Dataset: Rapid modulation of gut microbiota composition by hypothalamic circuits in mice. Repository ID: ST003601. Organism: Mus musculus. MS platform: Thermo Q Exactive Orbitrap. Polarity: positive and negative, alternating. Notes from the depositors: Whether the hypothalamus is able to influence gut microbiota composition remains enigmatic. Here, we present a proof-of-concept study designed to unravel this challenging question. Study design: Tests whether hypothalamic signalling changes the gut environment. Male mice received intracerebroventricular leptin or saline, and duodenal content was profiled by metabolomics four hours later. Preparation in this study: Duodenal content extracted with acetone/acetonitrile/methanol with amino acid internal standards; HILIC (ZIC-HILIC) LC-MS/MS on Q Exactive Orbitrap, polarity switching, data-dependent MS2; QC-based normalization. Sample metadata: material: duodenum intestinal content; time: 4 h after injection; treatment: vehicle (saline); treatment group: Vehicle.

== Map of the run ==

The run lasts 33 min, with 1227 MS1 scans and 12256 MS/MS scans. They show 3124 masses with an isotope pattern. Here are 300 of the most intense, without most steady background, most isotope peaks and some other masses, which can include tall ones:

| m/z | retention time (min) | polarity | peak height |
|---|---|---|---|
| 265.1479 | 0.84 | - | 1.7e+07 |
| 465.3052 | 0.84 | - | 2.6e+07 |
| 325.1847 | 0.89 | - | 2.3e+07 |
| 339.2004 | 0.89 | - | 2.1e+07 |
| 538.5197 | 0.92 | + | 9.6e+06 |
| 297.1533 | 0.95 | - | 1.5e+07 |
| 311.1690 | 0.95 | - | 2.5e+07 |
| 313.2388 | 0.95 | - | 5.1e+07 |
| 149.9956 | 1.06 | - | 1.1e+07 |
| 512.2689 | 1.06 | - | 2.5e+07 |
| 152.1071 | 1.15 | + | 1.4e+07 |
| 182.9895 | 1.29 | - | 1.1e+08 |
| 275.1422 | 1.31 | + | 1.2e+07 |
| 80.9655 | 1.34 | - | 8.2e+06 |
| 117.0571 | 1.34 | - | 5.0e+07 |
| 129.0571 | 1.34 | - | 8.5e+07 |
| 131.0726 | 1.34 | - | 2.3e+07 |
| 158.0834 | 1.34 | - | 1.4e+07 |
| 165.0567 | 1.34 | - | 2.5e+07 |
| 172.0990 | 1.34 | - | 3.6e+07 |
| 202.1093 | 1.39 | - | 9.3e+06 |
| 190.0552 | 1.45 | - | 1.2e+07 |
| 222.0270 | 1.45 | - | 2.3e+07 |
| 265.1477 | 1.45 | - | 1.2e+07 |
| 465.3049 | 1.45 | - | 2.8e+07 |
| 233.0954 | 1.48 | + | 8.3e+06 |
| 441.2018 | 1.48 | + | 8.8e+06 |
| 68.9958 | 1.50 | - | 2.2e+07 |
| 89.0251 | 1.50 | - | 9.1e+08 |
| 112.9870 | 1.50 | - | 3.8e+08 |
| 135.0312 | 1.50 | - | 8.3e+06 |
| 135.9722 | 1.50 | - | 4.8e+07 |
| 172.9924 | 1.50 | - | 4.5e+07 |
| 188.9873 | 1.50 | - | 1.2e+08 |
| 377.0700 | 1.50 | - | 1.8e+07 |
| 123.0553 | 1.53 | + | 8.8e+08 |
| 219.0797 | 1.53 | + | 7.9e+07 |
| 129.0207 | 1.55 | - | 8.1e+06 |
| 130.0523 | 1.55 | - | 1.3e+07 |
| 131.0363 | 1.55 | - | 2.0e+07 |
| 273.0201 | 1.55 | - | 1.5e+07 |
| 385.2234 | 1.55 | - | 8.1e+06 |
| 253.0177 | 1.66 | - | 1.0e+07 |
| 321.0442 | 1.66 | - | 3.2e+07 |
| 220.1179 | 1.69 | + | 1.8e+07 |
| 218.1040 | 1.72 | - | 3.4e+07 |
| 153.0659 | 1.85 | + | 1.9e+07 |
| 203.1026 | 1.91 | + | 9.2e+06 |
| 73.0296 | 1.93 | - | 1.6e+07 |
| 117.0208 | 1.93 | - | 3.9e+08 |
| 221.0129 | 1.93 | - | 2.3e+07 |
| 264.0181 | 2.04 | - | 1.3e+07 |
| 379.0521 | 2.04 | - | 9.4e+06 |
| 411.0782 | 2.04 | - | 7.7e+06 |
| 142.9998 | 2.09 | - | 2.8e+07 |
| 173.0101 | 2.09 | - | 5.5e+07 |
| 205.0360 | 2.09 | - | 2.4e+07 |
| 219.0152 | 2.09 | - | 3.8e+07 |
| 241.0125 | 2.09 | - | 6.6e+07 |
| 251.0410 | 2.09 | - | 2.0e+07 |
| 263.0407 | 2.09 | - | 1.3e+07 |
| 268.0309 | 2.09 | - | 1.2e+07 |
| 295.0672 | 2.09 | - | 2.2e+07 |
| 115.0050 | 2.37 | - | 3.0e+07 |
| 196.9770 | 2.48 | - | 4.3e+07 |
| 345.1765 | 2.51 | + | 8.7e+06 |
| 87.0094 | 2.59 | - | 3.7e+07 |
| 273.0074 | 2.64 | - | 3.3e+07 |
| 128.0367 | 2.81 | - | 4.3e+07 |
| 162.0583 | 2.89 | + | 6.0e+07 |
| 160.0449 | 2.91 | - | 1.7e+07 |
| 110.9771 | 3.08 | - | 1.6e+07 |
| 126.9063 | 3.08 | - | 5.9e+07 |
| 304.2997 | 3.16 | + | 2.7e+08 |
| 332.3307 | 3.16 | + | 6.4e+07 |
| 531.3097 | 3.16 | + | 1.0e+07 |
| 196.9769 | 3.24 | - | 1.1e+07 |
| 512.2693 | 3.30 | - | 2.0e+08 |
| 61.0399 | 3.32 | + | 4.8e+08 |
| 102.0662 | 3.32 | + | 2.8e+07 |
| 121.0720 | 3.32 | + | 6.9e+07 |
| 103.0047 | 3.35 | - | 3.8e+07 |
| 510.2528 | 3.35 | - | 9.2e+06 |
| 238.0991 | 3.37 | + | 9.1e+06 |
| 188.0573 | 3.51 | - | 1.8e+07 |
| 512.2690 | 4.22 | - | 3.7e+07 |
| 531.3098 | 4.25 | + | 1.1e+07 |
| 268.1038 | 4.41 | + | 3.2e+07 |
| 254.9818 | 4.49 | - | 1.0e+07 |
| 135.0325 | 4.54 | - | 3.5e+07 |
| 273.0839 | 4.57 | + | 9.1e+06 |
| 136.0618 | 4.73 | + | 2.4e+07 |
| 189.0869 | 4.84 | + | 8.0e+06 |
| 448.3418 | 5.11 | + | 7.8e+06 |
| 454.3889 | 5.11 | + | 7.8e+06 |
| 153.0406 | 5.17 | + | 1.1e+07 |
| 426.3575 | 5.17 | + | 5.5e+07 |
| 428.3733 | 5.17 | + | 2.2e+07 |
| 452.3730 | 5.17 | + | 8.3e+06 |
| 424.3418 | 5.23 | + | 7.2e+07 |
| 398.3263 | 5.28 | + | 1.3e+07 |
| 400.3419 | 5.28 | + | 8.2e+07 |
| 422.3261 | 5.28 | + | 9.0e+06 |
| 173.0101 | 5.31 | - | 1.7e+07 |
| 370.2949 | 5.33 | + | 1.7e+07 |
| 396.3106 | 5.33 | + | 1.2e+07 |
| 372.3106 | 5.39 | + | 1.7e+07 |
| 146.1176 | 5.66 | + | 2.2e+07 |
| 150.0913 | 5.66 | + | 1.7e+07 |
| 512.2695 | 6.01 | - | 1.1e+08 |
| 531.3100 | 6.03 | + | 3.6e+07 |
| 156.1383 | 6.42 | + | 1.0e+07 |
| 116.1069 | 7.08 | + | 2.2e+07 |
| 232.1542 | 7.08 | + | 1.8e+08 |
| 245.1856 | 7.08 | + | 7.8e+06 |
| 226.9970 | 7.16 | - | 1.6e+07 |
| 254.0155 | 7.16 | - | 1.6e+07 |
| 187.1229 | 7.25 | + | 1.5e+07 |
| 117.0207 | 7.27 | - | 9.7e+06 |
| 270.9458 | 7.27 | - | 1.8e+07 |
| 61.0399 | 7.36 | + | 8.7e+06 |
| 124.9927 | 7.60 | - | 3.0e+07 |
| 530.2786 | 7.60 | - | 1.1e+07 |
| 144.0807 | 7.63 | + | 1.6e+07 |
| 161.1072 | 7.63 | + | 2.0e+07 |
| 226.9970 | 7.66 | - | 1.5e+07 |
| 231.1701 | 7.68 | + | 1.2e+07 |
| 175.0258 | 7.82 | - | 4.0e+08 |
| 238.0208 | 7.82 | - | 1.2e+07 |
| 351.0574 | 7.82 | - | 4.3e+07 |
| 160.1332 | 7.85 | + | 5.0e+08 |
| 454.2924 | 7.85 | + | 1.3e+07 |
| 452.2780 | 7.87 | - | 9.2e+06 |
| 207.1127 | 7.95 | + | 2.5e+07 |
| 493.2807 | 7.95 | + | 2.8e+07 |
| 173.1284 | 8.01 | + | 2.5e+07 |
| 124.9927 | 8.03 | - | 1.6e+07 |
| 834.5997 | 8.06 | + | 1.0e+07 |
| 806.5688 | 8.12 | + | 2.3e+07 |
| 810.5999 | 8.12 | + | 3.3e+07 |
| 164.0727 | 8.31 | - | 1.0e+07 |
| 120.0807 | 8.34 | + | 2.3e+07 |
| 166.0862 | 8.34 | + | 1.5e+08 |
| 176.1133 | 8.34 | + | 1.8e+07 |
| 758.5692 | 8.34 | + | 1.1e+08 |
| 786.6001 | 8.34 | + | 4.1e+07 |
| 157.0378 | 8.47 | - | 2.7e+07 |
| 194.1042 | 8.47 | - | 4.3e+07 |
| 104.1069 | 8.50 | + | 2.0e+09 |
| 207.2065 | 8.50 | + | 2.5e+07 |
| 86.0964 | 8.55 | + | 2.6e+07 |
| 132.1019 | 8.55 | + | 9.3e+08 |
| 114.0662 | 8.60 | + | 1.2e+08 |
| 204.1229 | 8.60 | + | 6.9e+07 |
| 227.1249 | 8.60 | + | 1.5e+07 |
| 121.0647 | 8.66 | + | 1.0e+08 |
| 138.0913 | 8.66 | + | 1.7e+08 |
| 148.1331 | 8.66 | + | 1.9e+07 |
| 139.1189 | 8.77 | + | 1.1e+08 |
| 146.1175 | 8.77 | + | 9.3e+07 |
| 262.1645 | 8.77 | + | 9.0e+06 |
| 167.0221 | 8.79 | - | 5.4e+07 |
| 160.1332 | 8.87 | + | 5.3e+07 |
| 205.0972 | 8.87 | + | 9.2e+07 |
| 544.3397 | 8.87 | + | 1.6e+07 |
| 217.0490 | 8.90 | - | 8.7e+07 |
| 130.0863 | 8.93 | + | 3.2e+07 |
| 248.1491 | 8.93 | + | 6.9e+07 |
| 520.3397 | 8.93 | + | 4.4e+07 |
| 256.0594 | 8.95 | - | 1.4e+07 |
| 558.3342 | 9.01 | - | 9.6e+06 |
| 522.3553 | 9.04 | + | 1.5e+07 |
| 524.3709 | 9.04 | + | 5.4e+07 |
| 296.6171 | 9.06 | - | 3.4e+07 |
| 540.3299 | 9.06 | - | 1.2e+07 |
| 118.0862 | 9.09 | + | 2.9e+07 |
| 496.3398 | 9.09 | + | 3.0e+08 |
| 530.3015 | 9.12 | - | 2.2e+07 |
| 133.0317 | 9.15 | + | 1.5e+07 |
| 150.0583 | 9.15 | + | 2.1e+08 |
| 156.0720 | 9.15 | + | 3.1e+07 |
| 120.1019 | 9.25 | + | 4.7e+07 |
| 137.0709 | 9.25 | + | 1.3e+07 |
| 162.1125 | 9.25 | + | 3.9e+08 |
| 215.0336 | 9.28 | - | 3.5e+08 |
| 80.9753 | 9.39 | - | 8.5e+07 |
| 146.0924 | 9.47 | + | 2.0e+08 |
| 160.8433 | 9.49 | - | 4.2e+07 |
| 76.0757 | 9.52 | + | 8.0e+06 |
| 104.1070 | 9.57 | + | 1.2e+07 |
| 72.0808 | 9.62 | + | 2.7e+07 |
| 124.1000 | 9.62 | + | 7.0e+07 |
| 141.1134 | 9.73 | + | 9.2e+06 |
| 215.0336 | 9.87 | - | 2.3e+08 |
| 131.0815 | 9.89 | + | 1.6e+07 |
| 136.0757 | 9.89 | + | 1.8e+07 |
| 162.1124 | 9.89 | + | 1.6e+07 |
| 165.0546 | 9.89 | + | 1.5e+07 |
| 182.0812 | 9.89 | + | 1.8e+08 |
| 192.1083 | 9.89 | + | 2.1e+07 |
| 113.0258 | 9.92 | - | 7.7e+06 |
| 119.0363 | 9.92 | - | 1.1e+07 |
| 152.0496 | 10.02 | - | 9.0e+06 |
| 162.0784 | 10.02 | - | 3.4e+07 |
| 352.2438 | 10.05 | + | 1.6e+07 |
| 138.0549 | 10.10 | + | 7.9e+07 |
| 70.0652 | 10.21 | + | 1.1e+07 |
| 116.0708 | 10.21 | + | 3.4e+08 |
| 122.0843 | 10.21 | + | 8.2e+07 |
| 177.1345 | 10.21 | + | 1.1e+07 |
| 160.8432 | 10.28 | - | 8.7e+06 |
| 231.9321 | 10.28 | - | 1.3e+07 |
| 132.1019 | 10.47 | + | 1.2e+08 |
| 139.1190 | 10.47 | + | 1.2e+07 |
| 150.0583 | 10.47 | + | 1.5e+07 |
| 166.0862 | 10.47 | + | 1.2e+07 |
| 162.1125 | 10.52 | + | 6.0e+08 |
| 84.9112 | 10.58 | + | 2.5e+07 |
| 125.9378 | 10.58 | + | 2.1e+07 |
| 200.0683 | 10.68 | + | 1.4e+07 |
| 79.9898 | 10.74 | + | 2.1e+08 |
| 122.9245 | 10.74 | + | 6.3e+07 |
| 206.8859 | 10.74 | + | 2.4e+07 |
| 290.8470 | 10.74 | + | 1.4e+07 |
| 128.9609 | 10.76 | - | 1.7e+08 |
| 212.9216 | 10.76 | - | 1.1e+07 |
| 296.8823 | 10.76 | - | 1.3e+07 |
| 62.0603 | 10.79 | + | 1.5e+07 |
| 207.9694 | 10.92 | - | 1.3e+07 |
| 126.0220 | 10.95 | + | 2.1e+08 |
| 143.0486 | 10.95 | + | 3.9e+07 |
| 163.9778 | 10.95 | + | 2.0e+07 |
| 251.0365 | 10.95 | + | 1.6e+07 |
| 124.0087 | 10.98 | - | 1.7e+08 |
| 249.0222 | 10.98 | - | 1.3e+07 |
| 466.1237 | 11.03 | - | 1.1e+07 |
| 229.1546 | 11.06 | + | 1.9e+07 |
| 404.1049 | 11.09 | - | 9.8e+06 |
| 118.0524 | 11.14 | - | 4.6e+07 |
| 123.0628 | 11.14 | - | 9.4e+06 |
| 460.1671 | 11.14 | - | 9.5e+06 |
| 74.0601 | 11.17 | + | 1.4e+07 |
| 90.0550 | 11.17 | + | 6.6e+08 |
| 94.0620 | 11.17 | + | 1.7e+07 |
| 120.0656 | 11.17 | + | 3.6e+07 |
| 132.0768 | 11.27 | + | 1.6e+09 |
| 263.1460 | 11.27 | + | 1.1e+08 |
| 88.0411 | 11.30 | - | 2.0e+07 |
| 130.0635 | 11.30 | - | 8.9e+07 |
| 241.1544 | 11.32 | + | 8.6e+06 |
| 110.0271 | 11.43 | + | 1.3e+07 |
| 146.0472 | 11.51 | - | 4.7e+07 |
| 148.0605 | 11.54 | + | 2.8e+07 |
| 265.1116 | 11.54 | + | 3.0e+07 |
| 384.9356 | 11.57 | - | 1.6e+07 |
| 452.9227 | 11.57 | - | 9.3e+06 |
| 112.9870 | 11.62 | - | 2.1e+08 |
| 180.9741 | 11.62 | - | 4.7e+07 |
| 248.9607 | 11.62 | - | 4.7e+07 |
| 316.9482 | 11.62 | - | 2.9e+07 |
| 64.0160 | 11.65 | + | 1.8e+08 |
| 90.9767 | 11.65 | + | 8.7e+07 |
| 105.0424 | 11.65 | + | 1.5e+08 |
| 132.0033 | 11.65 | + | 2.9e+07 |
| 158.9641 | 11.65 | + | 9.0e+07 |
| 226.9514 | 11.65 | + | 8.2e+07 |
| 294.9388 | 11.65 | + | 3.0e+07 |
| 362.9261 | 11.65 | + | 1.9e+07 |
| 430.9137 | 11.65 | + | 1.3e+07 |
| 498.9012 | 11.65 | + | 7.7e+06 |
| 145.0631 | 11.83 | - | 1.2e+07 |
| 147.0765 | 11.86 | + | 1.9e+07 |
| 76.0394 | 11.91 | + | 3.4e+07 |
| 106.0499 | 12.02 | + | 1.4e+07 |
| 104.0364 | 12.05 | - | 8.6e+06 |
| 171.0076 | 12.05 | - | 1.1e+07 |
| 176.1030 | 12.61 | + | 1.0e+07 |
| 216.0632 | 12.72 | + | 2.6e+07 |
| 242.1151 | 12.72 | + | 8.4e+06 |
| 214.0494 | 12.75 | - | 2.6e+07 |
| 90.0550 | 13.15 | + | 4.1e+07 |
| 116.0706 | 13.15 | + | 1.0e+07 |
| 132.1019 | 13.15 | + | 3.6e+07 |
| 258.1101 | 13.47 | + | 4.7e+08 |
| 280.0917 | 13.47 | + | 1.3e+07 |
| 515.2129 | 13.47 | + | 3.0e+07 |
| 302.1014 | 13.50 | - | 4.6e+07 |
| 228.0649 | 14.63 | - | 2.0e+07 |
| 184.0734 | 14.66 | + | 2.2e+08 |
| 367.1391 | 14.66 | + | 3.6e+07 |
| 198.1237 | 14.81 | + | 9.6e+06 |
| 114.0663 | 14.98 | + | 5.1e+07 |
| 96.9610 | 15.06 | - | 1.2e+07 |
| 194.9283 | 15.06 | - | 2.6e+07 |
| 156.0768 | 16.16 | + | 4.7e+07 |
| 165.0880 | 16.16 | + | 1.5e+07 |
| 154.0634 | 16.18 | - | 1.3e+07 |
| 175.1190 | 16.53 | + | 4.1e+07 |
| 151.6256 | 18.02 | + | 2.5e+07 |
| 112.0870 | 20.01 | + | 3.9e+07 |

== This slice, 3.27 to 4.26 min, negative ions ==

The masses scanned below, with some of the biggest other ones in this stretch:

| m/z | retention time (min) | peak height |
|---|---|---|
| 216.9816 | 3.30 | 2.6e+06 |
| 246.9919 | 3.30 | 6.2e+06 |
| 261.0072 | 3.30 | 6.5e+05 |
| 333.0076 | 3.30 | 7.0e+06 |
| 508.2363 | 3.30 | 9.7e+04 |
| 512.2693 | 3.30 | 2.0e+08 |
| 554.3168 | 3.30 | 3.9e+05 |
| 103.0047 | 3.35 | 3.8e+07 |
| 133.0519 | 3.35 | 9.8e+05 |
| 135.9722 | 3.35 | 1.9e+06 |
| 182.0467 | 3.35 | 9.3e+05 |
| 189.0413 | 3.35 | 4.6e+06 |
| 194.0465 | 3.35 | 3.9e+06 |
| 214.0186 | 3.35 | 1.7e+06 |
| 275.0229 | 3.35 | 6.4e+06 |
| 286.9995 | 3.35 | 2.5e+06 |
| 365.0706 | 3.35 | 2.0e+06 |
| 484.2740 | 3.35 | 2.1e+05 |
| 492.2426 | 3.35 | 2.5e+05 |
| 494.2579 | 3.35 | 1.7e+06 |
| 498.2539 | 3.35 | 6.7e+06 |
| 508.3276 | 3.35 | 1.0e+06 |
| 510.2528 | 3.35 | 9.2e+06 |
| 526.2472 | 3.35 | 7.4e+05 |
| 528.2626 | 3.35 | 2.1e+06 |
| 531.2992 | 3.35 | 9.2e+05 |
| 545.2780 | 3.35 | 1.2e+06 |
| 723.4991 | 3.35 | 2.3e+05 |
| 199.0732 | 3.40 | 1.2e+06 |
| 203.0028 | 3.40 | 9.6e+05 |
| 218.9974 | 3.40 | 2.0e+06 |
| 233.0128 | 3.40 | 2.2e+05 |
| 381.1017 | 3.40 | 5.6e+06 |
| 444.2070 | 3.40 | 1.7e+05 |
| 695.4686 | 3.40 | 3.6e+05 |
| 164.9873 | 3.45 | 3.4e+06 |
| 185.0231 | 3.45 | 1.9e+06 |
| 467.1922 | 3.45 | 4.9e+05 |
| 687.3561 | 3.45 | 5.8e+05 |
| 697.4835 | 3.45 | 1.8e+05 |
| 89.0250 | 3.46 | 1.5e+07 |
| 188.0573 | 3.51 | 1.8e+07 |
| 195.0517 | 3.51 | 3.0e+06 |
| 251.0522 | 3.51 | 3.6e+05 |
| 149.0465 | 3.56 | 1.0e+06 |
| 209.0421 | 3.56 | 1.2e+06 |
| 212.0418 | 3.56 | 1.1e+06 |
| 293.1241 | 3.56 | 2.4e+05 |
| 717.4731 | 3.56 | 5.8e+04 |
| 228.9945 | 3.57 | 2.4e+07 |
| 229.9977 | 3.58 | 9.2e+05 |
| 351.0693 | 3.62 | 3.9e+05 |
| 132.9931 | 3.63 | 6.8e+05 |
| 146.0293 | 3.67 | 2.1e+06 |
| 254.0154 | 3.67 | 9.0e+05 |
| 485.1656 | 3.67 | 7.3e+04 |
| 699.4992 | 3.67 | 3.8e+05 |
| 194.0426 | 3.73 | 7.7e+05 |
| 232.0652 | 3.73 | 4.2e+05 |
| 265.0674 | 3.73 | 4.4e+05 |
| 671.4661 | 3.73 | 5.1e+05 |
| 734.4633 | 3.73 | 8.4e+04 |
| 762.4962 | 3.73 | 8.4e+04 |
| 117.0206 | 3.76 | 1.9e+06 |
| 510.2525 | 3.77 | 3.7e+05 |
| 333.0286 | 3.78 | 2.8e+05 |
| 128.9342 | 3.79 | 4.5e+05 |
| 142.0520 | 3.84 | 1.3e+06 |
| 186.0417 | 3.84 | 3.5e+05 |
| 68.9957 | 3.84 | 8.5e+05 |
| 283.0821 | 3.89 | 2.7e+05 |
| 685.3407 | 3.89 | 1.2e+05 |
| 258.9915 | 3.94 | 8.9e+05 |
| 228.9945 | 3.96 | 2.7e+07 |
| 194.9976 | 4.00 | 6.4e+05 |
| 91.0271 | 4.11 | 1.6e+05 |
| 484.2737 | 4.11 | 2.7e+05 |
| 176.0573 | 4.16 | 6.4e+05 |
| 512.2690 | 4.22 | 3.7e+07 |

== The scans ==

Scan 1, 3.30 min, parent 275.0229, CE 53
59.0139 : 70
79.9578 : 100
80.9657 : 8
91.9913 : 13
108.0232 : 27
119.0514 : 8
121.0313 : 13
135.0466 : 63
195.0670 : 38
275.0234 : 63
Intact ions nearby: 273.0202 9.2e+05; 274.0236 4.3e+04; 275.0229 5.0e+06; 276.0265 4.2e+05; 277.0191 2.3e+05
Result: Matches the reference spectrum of Dihydro-ferulic acid sulfate. Formula C10H12O7S, ion [M-H]-, structure COc1cc(CCC(=O)O)ccc1OS(=O)(=O)O. Belongs to Phenylpropanoic acids.
Peak formulas, by exact mass: 59.0139: C2H3O2- acetate or sugar cross-ring ion; 80.9657: HO3S-; 195.0670: C10H11O4- from *Oc1ccc(CCC(=O)O)cc1OC; 275.0234: C10H11O7S- (precursor)

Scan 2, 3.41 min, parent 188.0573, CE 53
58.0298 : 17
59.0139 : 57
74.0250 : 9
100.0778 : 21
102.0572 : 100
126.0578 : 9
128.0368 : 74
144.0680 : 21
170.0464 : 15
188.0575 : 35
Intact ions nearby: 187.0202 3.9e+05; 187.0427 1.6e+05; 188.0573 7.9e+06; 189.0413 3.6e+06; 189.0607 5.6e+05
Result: Losses from the precursor: CO2 to 144.0680, C2H4O2 to 128.0368, C3H2O3 to 102.0572, C5H7NO3 to 59.0139. Fragments with one fitting formula: 170.0464 C7H8NO4-, 74.0250 C2H4NO2-, 59.0139 C2H3O2-, 58.0298 C2H4NO-.

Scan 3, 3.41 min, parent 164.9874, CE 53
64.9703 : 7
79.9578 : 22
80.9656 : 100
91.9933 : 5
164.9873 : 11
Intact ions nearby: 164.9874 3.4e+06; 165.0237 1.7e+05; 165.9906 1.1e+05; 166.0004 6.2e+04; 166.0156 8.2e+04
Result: Reads as inorganic or metal-containing ion. This scan alone may not settle the call. Confidence 0.78.

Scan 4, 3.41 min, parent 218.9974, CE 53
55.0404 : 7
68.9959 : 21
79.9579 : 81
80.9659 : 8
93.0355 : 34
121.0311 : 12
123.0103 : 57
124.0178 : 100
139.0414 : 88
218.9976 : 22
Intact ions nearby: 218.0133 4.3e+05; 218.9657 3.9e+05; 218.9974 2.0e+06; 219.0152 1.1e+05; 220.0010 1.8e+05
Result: C7H7O6S-; most likely C7H8O6S as [M-H]-. No structure assigned.

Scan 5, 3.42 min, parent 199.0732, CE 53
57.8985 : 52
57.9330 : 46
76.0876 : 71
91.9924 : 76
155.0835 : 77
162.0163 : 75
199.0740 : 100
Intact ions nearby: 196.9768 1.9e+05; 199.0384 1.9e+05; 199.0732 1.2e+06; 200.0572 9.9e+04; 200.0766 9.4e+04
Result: Best ion formula, uncertain: C8H11N2O4-. This scan alone may not settle the call. Much of the strong signal is not assigned to this ion.

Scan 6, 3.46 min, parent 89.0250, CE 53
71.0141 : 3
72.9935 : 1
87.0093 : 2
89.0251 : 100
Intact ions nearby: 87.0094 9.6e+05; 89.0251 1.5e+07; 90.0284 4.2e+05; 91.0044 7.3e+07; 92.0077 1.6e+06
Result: C3H5O3-; most likely C3H6O3 as [M-H]-. No structure assigned. Confidence 0.84.
Peak formulas, by exact mass: 71.0141: C3H3O2-; 72.9935: C2HO3-; 89.0251: C3H5O3- (precursor)
Structure candidates for C3H6O3 [M-H]-, most likely first: 0.24 Lactic acid, CC(O)C(=O)O; 0.08 1,1-dihydroxypropan-2-one, CC(=O)C(O)O; 0.06 Dihydroxyacetone, O=C(CO)CO; 0.05 prop-2-ene-1,1,2-triol, C=C(O)C(O)O; 0.04 3,3-dihydroxypropanal, O=CCC(O)O; 0.53 not listed

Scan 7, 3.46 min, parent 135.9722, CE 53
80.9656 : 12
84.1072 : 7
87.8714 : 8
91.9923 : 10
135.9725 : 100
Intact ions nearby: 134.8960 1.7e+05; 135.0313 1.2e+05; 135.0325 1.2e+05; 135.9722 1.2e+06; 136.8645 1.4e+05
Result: Reads as inorganic or metal-containing ion. This scan alone may not settle the call. Confidence 0.78.

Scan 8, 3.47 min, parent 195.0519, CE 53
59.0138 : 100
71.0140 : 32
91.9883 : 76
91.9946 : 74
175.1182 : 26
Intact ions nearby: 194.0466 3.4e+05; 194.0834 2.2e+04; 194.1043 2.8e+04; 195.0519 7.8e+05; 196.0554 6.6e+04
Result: Best ion formula, uncertain: C6H11O7-. Much of the strong signal is not assigned to this ion.

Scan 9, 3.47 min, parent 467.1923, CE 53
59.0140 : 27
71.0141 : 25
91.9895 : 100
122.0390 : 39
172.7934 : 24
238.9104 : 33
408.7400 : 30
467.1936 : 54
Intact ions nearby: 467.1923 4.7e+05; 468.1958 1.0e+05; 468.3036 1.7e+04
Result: Fragments with one fitting formula: 71.0141 C3H3O2-, 59.0140 C2H3O2-.

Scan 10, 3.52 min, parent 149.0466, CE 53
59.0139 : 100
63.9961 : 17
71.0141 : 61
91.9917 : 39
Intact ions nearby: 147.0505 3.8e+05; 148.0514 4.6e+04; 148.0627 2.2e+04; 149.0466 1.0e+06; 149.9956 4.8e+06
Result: C5H9O5-; most likely C5H10O5 as [M-H]-. No structure assigned. Confidence 0.70.
Peak formulas, by exact mass: 59.0139: C2H3O2-; 63.9961: C4O-•; 71.0141: C3H3O2-

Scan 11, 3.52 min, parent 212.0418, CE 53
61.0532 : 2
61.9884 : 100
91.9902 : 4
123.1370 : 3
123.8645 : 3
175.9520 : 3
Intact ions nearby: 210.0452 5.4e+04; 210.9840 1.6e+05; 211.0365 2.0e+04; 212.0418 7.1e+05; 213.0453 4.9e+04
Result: Elutes with scan 8, and the two masses fit one molecule, C5H10O5, as [M+HCOO]- there and [M+NO3]- here. Going by this scan only: Ranked ion formulas (unconfirmed): C6H14NO3S2-, score 0.28; C5H10NO8-, score 0.12.

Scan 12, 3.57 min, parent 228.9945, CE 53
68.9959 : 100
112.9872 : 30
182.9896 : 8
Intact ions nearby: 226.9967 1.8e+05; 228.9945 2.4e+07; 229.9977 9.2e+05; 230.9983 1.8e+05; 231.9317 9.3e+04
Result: Best ion formula, uncertain: C4H3F6O4-. Confidence 0.84.
Peak formulas, by exact mass: 68.9959: CF3-; 182.9896: C3HF6O2-

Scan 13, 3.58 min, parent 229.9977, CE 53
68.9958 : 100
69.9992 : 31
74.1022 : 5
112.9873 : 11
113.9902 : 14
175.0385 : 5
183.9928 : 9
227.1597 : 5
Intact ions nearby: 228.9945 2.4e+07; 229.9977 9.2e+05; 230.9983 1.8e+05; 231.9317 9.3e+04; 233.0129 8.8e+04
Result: Best ion formula, uncertain: C4H3F6O4-. What was isolated is the M+1 isotope of that ion. Confidence 0.82.

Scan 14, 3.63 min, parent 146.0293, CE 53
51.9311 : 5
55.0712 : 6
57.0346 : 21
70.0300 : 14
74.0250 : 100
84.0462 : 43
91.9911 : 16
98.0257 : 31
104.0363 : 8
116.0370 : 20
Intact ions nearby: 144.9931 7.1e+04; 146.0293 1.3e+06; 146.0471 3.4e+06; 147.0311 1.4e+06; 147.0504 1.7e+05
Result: Losses from the precursor: CH4S to 98.0257. Fragments with one fitting formula: 74.0250 C2H4NO2-, 70.0300 C3H4NO-, 57.0346 C3H5O-. Possible markers: 74.0250 (glycinate). The spectrum may be mixed.

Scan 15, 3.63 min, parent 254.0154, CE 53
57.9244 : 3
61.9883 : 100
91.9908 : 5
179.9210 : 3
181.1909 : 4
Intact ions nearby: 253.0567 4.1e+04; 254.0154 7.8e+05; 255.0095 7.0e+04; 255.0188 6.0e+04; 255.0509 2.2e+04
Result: Ranked ion formulas (unconfirmed): C7H12NO5S2-, score 0.12.

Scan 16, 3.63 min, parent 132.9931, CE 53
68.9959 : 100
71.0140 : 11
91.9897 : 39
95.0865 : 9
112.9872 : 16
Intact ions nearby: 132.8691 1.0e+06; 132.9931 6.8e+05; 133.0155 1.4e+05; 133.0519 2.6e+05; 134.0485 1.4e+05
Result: Fragments with one fitting formula: 71.0140 C3H3O2-. The spectrum may be mixed.

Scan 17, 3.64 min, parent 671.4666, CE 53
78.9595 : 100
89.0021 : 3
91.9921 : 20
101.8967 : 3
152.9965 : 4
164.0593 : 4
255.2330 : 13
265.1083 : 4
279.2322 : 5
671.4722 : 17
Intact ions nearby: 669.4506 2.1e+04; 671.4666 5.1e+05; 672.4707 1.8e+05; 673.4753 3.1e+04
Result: C37H68O8P-; most likely C37H69O8P as [M-H]-. No structure assigned. Confidence 0.88.
Peak formulas, by exact mass: 78.9595: O3P-; 255.2330: C16H31O2-; 671.4722: C37H68O8P- (precursor)

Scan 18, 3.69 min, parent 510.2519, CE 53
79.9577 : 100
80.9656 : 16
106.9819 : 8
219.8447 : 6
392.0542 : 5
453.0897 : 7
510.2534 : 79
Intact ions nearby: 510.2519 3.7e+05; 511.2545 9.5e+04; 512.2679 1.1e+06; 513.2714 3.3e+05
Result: Best ion formula, uncertain: C26H40NO7S-. Confidence 0.68. Likely class: Steroids and steroid derivatives.
Peak formulas, by exact mass: 80.9656: HO3S-; 106.9819: C2H3O3S-; 510.2534: C26H40NO7S- (precursor)

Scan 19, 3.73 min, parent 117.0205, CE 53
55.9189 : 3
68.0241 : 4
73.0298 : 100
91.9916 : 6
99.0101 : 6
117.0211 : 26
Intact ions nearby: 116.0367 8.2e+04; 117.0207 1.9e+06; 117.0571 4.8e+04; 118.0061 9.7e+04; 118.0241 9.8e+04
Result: Losses from the precursor: CO2 to 73.0298. Fragments with one fitting formula: 73.0298 C3H5O2-.

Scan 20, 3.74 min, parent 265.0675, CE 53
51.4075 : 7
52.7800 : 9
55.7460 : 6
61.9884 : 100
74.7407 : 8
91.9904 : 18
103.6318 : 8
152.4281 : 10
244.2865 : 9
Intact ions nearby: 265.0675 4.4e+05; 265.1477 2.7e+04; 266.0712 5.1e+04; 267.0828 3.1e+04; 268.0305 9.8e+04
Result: Best ion formula, uncertain: C8H13N2O8-. This scan alone may not settle the call. Confidence 0.87.

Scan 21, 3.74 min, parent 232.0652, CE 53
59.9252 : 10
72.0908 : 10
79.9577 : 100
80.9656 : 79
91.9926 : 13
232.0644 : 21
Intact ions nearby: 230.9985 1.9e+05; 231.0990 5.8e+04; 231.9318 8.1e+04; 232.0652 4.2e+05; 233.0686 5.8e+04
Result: Ranked ion formulas (unconfirmed): C9H14NO4S-, score 0.31.

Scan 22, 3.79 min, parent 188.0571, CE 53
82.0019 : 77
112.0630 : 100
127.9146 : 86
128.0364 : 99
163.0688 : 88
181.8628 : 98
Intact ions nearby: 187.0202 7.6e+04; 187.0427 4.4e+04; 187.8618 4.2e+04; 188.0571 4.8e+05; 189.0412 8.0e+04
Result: Best ion formula, uncertain: C7H10NO5-. This scan alone may not settle the call. Much of the strong signal is not assigned to this ion.

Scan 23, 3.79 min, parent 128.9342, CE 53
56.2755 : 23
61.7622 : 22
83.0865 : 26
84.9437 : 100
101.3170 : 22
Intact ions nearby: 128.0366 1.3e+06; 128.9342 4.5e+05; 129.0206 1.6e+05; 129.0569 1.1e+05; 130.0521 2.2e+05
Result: Reads as inorganic or metal-containing ion. Confidence 0.80.

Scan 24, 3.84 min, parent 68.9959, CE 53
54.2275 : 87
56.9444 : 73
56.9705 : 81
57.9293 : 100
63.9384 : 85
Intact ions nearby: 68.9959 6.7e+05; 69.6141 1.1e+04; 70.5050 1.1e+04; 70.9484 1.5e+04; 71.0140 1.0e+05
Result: Reads as inorganic or metal-containing ion. Confidence 0.65.

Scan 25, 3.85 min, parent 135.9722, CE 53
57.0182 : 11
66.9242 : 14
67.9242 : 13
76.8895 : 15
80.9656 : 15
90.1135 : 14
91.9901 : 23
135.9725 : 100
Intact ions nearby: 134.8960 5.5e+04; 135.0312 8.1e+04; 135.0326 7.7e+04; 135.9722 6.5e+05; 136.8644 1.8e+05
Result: Reads as inorganic or metal-containing ion. This scan alone may not settle the call. Confidence 0.78.

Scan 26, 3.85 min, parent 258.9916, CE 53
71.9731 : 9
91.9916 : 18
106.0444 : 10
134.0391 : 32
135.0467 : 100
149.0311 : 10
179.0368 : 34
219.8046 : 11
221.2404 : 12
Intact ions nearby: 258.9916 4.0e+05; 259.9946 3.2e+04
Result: Ion formula C9H7O7S-; adduct and structure open. This scan alone may not settle the call. Much of the strong signal is not assigned to this ion.

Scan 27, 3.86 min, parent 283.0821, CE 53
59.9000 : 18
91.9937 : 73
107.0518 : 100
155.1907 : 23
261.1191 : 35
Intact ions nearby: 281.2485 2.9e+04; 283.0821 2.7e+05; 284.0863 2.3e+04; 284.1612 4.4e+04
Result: Best ion formula, uncertain: C13H15O7-. Much of the strong signal is not assigned to this ion.

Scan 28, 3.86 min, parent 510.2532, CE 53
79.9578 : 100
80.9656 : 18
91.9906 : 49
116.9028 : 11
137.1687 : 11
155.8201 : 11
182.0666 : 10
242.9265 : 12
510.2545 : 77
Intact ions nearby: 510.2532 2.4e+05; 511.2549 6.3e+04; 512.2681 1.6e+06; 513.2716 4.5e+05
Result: Best ion formula, uncertain: C26H40NO7S-. Confidence 0.68.
Peak formulas, by exact mass: 80.9656: HO3S-; 182.0666: C5H12NO6-; 510.2545: C26H40NO7S- (precursor)

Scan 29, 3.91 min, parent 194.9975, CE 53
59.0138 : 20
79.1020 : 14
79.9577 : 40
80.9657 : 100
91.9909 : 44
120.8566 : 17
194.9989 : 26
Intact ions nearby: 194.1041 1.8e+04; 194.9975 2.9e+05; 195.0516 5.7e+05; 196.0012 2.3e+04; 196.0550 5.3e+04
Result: C5H7O6S-; most likely C5H8O6S as [M-H]-. No structure assigned. Confidence 0.75. The spectrum may be mixed.
Peak formulas, by exact mass: 59.0138: C2H3O2-; 80.9657: HO3S-; 194.9989: C5H7O6S- (precursor)

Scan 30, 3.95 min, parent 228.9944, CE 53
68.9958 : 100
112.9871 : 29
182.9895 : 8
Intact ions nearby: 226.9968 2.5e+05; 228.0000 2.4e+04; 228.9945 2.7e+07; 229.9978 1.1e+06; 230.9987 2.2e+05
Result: Best ion formula, uncertain: C4H3F6O4-. Confidence 0.84.
Peak formulas, by exact mass: 68.9958: CF3-; 182.9895: C3HF6O2-

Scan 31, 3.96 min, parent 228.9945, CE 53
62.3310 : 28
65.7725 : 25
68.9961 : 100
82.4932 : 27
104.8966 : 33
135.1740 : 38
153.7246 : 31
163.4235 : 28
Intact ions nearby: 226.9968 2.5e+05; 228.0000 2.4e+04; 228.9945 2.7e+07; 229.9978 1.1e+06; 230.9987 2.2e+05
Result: Ion formula C4H3F6O4-; adduct and structure open. This scan alone may not settle the call. Much of the strong signal is not assigned to this ion.

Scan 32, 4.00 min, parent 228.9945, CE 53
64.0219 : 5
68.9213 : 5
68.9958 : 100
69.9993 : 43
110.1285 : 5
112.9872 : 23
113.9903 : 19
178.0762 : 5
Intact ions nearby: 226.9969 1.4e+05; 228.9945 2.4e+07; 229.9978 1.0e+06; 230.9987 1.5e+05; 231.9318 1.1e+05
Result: Ion formula C4H3F6O4-; adduct and structure open. Confidence 0.97. Likely class: Organooxygen compounds. This scan alone may not settle the call.
Peak formulas, by exact mass: 68.9958: CF3-

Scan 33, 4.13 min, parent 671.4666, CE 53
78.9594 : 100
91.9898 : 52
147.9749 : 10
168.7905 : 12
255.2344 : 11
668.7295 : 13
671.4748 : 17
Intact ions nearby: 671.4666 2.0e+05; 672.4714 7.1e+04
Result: C37H68O8P-; most likely C37H69O8P as [M-H]-. No structure assigned. Confidence 0.86. Likely class: Glycerophospholipids.
Peak formulas, by exact mass: 78.9594: O3P-

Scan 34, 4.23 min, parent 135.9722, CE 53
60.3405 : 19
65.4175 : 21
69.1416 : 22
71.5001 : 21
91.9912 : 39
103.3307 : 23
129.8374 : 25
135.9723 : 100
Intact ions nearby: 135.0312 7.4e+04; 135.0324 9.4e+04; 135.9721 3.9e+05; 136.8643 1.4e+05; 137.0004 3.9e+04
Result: Reads as inorganic or metal-containing ion. This scan alone may not settle the call. Confidence 0.78.

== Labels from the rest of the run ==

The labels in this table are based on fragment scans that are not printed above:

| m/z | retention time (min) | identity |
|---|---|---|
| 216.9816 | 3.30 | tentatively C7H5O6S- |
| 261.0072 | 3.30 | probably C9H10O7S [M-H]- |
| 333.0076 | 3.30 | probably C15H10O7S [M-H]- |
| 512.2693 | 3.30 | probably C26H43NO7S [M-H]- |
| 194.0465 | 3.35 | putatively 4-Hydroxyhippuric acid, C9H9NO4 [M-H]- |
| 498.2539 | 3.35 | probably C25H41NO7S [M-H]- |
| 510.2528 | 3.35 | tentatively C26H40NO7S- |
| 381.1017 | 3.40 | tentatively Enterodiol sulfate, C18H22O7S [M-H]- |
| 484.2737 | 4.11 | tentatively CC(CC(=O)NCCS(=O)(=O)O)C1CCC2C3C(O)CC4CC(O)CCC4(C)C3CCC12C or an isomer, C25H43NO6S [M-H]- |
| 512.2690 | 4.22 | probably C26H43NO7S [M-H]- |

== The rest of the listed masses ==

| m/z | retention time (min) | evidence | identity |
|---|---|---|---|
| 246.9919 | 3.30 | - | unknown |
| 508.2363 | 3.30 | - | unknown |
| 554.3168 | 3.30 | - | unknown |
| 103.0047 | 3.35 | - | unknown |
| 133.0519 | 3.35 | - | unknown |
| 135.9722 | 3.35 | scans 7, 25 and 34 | probably an inorganic or metal-containing ion |
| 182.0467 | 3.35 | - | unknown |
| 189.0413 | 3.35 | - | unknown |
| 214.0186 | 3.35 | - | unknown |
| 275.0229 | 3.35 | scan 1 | putatively Dihydro-ferulic acid sulfate, C10H12O7S [M-H]- |
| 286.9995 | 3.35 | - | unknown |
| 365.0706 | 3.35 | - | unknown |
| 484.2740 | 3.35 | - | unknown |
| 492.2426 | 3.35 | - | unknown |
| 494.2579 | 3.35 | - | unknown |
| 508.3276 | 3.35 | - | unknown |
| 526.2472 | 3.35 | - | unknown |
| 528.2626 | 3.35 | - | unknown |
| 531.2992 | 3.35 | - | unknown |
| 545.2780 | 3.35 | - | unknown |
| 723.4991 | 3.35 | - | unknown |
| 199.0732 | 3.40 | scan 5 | tentatively C8H11N2O4- (the spectrum may be mixed) |
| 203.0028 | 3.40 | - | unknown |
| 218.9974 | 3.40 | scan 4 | probably C7H8O6S [M-H]- |
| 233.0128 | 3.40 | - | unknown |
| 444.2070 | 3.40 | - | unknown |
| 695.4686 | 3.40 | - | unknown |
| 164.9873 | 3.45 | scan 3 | probably an inorganic or metal-containing ion |
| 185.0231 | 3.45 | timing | probably [M+Cl]- of the molecule that gives 195.0517 (tentatively C5H10O5) |
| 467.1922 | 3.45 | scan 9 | unknown |
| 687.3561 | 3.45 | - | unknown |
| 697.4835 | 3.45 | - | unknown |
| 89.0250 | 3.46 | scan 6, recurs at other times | probably C3H6O3 [M-H]- (perhaps background, or a peak's tail) |
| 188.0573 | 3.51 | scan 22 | tentatively C7H10NO5- (the spectrum may be mixed) |
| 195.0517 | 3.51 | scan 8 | tentatively C6H11O7- (the spectrum may be mixed), which with 185.0231 and 212.0418 fits [M+HCOO]- of C5H10O5 |
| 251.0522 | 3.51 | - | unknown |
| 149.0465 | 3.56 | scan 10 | probably C5H10O5 [M-H]- |
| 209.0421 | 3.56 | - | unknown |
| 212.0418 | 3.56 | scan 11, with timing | probably [M+NO3]- of the molecule that gives 195.0517 (tentatively C5H10O5) |
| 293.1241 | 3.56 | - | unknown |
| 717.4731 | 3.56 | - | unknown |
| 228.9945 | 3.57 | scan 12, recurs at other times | tentatively C4H3F6O4- (perhaps background, or a peak's tail) |
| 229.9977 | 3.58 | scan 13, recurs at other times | perhaps an isotope peak of C4H3F6O4- (perhaps background, or a peak's tail) |
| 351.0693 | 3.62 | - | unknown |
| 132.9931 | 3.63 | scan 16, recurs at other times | unknown (perhaps background, or a peak's tail) |
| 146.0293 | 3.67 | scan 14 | unknown |
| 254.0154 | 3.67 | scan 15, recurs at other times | unknown (perhaps background, or a peak's tail) |
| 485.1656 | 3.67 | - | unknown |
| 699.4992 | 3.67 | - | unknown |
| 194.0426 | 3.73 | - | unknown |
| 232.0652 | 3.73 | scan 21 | unknown |
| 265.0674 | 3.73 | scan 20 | tentatively C8H13N2O8- |
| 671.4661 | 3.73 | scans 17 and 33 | probably C37H69O8P [M-H]- |
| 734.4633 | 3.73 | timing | probably [M+NO3]- of the molecule that gives 671.4661 (C37H69O8P) |
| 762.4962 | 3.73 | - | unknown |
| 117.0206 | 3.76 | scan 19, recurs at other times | unknown (perhaps background, or a peak's tail) |
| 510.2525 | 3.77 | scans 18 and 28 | tentatively C26H40NO7S- |
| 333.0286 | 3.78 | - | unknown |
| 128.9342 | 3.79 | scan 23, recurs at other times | probably an inorganic or metal-containing ion (perhaps background, or a peak's tail) |
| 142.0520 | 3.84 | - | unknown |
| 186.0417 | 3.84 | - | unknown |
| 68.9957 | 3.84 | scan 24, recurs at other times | probably an inorganic or metal-containing ion (perhaps background, or a peak's tail) |
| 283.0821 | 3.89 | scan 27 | tentatively C13H15O7- (the spectrum may be mixed) |
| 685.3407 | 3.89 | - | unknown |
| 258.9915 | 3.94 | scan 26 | probably C9H7O7S- (the spectrum may be mixed) |
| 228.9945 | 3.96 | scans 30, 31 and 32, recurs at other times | tentatively C4H3F6O4- (perhaps background, or a peak's tail) |
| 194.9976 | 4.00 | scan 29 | probably C5H8O6S [M-H]- (the spectrum may be mixed) |
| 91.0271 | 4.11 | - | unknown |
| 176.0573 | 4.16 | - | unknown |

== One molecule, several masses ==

- At 3.51 min, 3 masses probably come from one molecule, C5H10O5: 195.0517 [M+HCOO]-, 185.0231 [M+Cl]- and 212.0418 [M+NO3]-.
- At 3.73 min, 2 masses probably come from one molecule, C37H69O8P: 671.4661 [M-H]- and 734.4633 [M+NO3]-.